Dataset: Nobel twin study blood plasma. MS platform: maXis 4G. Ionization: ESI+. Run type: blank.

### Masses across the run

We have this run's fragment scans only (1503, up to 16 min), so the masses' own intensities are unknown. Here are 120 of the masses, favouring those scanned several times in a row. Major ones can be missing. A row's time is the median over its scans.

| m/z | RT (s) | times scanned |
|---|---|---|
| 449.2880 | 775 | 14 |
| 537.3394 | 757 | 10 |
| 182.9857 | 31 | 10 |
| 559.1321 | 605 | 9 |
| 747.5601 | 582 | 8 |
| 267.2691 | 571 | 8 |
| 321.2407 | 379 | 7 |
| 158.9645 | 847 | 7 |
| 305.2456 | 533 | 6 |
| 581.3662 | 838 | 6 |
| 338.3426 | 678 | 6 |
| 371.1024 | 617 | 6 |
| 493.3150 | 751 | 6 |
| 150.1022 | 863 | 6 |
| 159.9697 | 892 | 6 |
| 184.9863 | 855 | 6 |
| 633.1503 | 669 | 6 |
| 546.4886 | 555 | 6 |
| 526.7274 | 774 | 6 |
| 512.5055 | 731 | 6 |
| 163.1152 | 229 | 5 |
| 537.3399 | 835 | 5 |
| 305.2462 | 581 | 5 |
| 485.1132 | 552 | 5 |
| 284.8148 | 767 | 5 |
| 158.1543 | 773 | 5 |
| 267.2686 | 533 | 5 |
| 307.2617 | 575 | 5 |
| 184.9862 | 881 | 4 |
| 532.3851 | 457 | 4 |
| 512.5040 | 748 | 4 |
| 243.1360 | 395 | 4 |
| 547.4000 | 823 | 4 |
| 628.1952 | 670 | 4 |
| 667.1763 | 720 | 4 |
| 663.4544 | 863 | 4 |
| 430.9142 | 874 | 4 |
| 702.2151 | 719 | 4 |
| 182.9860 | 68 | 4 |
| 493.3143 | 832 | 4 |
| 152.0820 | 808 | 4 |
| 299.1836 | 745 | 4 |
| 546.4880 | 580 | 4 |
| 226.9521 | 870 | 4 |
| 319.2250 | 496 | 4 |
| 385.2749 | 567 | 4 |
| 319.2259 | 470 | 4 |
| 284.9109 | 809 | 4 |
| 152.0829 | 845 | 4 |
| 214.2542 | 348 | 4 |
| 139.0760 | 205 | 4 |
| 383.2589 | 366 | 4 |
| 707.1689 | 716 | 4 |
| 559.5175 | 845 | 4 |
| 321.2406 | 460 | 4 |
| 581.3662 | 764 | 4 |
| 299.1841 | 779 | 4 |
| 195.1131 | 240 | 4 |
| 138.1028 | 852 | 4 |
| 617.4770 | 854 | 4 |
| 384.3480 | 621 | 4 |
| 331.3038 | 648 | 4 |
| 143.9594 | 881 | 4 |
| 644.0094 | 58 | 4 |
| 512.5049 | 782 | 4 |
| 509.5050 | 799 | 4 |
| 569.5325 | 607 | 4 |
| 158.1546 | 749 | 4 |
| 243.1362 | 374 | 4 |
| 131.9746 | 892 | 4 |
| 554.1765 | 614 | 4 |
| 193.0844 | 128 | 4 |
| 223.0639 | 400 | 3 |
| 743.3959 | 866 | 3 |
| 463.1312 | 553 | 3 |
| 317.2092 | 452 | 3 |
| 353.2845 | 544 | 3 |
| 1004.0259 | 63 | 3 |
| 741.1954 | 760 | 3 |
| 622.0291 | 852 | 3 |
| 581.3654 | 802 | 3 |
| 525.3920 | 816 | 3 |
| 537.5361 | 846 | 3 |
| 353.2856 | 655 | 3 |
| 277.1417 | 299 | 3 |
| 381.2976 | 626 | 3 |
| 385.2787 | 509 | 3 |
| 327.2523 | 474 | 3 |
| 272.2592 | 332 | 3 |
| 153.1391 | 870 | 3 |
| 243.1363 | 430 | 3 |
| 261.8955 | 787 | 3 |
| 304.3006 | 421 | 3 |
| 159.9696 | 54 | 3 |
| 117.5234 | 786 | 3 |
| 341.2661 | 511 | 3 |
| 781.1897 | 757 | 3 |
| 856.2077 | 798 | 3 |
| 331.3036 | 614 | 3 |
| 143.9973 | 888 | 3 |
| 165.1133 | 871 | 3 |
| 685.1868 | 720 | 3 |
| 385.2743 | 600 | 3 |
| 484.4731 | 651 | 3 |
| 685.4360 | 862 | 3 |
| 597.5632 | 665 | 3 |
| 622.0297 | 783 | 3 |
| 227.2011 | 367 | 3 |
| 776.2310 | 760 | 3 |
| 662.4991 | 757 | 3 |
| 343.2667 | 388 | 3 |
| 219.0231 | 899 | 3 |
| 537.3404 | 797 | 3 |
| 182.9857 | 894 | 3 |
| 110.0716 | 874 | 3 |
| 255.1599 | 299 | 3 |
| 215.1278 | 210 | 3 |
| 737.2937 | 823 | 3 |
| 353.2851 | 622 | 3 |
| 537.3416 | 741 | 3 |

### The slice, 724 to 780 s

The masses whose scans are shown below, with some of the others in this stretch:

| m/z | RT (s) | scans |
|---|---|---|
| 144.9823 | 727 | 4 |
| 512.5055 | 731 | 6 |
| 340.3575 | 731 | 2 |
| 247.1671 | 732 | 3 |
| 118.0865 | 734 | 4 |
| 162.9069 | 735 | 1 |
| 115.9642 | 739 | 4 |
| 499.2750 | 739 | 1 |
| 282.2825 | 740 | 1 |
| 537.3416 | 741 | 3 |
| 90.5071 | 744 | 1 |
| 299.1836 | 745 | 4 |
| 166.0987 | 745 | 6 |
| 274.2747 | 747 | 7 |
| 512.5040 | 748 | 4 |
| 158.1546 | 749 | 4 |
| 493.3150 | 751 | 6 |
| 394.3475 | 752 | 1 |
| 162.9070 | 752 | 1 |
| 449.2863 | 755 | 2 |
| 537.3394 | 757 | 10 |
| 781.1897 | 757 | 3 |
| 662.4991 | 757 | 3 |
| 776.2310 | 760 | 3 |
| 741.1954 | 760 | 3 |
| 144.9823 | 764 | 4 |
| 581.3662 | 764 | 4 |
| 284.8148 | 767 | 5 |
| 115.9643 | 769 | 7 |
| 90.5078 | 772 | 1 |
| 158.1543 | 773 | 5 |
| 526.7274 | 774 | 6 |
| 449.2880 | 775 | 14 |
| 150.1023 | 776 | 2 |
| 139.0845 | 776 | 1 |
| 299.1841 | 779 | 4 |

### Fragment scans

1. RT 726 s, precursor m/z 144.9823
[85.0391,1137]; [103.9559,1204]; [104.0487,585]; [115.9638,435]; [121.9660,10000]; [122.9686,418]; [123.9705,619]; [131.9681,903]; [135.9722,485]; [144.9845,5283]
Reads as inorganic or metal-containing ion. Estimated probability 0.80.

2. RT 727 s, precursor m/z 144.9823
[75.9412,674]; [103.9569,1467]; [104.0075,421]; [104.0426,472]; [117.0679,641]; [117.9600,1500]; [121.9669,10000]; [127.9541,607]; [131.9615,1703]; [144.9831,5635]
Reads as iron adduct ion (FeC3H7NO2+). Estimated probability 0.95.

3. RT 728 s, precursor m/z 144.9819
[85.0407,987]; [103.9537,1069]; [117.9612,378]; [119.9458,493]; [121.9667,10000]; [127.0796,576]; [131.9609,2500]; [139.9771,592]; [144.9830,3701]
Reads as inorganic or metal-containing ion. Estimated probability 0.80.

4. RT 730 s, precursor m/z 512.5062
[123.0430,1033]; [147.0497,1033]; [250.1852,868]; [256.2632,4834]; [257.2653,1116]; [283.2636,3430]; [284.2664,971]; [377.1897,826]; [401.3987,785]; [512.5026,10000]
Formula candidates: C32H66NO3+ 0.11.

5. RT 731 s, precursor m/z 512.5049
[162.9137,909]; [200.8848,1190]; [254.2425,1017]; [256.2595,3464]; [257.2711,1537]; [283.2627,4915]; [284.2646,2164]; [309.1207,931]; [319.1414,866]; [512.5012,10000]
Ion formula probably C32H66NO3+.

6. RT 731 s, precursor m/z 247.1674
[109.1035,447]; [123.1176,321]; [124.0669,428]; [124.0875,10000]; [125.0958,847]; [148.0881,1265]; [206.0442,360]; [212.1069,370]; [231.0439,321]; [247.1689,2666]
Ion formula probably C12H19N6+. This scan alone may not settle the call. Estimated probability 0.90.
Assigned peaks: 247.1689 C12H19N6+ (precursor); 124.0875 C6H10N3+

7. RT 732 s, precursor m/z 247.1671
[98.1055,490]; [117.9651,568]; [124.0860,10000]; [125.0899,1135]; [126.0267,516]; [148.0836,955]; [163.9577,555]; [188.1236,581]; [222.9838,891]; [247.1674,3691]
Ion formula probably C12H19N6+. This scan alone may not settle the call. Estimated probability 0.90.
Assigned peaks: 247.1674 C12H19N6+ (precursor); 124.0860 C6H10N3+

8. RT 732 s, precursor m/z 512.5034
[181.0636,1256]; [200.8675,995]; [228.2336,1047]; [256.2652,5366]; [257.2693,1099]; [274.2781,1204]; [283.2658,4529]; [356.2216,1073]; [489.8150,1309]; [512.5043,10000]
Ion formula probably C32H66NO3+.

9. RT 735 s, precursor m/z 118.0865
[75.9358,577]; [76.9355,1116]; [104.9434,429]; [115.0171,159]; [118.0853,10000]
Ion formula probably C5H12NO2+.

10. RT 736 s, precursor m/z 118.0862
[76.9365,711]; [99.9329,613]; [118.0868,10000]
Ion formula probably C5H12NO2+. This scan alone may not settle the call.

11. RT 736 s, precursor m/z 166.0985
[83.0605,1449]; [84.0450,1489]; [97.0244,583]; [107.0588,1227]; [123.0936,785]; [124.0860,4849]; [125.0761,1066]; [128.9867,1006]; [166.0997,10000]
Precursor loses HNCO to 123.0936. Fragments with one fitting formula: 124.0860 C6H10N3+, 84.0450 C4H6NO+, 83.0605 C4H7N2+.

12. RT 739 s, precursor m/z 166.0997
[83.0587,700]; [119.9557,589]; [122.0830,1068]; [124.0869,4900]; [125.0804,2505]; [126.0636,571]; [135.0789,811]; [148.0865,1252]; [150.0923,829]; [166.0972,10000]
Unassigned.

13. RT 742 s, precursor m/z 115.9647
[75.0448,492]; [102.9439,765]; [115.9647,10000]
Reads as inorganic or metal-containing ion. This scan alone may not settle the call. Estimated probability 0.76.

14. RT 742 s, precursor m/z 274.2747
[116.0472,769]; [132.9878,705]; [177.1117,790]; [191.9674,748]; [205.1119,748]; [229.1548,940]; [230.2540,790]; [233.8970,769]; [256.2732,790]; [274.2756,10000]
Ion formula probably C16H36NO2+. This scan alone may not settle the call.

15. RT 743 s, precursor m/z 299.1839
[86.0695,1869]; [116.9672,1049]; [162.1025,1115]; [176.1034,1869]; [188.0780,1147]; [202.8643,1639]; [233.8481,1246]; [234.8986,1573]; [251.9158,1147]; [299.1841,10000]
Fragments with one fitting formula: 162.1025 C9H12N3+.

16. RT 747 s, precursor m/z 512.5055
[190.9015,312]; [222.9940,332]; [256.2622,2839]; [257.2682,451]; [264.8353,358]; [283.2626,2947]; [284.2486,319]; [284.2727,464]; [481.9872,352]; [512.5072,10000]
Formula candidates: C32H66NO3+ 0.46.

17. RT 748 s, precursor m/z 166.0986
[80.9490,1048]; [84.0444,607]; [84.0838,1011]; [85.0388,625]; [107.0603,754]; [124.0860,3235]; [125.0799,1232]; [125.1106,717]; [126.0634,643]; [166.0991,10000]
Fragments with one fitting formula: 107.0603 C6H7N2+, 84.0444 C4H6NO+.

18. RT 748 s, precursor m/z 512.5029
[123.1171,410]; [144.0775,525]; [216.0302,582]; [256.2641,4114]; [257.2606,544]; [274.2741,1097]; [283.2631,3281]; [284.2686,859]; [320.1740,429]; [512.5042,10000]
Ion formula probably C32H66NO3+. Estimated probability 0.88.
Assigned peaks: 512.5042 C32H66NO3+ (precursor); 283.2631 C18H35O2+; 274.2741 C16H36NO2+; 256.2641 C16H34NO+; 123.1171 C9H15+

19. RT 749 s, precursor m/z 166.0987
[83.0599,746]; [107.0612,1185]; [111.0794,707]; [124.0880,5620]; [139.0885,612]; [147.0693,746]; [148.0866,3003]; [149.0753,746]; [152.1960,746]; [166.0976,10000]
Likely formula C8H11N3O ([M+H]+, ion C8H12N3O+).

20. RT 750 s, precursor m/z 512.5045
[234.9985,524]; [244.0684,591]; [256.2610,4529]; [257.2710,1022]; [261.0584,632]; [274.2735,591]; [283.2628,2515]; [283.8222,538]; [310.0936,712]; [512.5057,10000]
Ion formula probably C32H66NO3+.

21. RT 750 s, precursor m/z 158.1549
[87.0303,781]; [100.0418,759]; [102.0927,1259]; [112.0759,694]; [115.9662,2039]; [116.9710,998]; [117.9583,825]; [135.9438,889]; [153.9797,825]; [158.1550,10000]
Ion formula probably C9H20NO+. This spectrum alone may not be enough to confirm it.

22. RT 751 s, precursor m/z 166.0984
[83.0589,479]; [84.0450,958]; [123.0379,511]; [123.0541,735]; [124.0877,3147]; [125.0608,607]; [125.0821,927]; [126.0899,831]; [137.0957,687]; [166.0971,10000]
Likely formula C8H11N3O ([M+H]+, ion C8H12N3O+). This scan alone may not settle the call. Estimated probability 0.76.
Assigned peaks: 166.0971 C8H12N3O+ (precursor); 137.0957 C7H11N3+•; 124.0877 C6H10N3+; 84.0450 C4H6NO+
Chance of each structure for C8H11N3O [M+H]+: N-(2,4-diaminophenyl)acetamide, CC(=O)Nc1ccc(N)cc1N, p=4%; CC(=O)Nc1ccc(C)c(N)n1 (in silico), p=3%; CC(=O)Nc1nc(N)ccc1C (in silico), p=3%; CC(=O)Nc1cc(C)cc(N)n1 (in silico), p=3%; none of these, p=87%

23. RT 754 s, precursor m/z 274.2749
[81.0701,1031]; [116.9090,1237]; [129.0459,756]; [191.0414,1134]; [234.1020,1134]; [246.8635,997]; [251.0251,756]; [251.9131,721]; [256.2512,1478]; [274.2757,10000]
Ion formula probably C16H36NO2+. This scan alone may not settle the call.

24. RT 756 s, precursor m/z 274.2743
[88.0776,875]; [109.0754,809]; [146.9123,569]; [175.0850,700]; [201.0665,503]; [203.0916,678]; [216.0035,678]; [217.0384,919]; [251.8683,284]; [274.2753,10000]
Ion formula probably C16H36NO2+.

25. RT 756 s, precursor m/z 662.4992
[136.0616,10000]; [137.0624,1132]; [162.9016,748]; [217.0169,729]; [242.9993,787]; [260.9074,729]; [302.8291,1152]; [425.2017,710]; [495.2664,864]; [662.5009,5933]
Ion formula probably C40H64N5O3+. Estimated probability 0.57.
Assigned peaks: 662.5009 C40H64N5O3+ (precursor); 136.0616 C5H6N5+
Chance of each structure for C40H63N5O3 [M+H]+: adenosylhopane, CC(CCC1OC(n2cnc3c(N)ncnc32)C(O)C1O)C1CCC2(C)C1CCC1(C)C2CCC2C3(C)CCCC(C)(C)C3CCC21C, p=38%; CC(CCC1OC(n2cnc3c(N)ncnc32)C(O)C1O)C1CC2CCC3(C)C(CCC4C5(C)CCCC(C)(C)C5CCC43C)C2(C)C1, p=6%; none of these, p=56%

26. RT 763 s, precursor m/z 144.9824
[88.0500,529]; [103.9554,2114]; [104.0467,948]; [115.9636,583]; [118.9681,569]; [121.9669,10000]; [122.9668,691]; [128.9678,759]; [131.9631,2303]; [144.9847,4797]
Reads as inorganic or metal-containing ion. Estimated probability 0.80.

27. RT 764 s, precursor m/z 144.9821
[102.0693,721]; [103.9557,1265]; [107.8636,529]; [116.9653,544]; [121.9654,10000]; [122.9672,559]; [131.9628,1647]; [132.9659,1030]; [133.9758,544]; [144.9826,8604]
Reads as inorganic or metal-containing ion. Estimated probability 0.80.

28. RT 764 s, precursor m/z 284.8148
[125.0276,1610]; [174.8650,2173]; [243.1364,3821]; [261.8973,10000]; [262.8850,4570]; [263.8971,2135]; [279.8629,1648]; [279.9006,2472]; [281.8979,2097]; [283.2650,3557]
Unknown.

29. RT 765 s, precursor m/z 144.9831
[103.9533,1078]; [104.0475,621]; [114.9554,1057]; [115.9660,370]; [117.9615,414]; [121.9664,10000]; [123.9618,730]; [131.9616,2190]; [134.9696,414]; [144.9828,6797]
Reads as inorganic or metal-containing ion. Estimated probability 0.80.

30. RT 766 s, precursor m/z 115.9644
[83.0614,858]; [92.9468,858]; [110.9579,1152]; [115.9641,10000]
Reads as inorganic or metal-containing ion. This scan alone may not settle the call. Estimated probability 0.78.

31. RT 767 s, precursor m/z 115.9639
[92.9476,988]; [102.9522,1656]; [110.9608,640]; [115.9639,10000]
Reads as inorganic or metal-containing ion. This scan alone may not settle the call. Estimated probability 0.78.

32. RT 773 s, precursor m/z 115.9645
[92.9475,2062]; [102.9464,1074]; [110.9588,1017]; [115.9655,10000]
Reads as inorganic or metal-containing ion. This scan alone may not settle the call. Estimated probability 0.76.

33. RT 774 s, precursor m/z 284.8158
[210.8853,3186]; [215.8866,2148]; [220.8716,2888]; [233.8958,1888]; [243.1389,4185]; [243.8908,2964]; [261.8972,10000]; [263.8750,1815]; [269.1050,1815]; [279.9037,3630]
Reads as inorganic or metal-containing ion. Estimated probability 0.65.

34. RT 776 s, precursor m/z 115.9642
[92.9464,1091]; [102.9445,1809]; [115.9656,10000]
Reads as inorganic or metal-containing ion. This scan alone may not settle the call. Estimated probability 0.76.

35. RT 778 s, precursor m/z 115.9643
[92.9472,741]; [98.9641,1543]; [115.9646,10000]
Reads as inorganic or metal-containing ion. This scan alone may not settle the call. Estimated probability 0.76.

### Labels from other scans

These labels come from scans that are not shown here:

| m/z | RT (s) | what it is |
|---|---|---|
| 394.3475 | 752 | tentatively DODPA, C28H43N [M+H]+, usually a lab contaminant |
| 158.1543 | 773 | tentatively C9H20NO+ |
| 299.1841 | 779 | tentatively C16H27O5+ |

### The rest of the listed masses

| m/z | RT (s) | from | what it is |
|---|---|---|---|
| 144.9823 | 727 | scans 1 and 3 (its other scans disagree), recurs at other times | probably an inorganic or metal-containing ion (perhaps background, or a peak's tail) |
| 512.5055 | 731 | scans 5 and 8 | tentatively C32H66NO3+ |
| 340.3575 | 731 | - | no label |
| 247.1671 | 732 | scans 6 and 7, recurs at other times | tentatively C12H19N6+ (perhaps background, or a peak's tail) |
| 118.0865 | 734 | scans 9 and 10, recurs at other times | tentatively C5H12NO2+ (perhaps background, or a peak's tail) |
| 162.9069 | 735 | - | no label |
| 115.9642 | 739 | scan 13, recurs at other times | probably an inorganic or metal-containing ion (perhaps background, or a peak's tail) |
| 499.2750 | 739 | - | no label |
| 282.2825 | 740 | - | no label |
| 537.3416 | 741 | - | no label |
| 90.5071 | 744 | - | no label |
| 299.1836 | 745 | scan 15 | no label |
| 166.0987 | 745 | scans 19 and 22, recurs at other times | probably C8H11N3O [M+H]+ (perhaps background, or a peak's tail) |
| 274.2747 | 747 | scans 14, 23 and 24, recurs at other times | tentatively C16H36NO2+ (perhaps background, or a peak's tail) |
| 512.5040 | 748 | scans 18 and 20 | tentatively C32H66NO3+ |
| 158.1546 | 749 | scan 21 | tentatively C9H20NO+ |
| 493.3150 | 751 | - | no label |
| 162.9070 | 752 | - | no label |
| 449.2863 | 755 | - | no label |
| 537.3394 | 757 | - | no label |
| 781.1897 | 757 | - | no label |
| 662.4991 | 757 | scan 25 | tentatively C40H64N5O3+ |
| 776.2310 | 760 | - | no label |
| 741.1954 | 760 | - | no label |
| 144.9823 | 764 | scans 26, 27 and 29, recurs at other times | probably an inorganic or metal-containing ion (perhaps background, or a peak's tail) |
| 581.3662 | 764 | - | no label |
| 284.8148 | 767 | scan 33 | probably an inorganic or metal-containing ion |
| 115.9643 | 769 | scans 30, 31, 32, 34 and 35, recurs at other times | probably an inorganic or metal-containing ion (perhaps background, or a peak's tail) |
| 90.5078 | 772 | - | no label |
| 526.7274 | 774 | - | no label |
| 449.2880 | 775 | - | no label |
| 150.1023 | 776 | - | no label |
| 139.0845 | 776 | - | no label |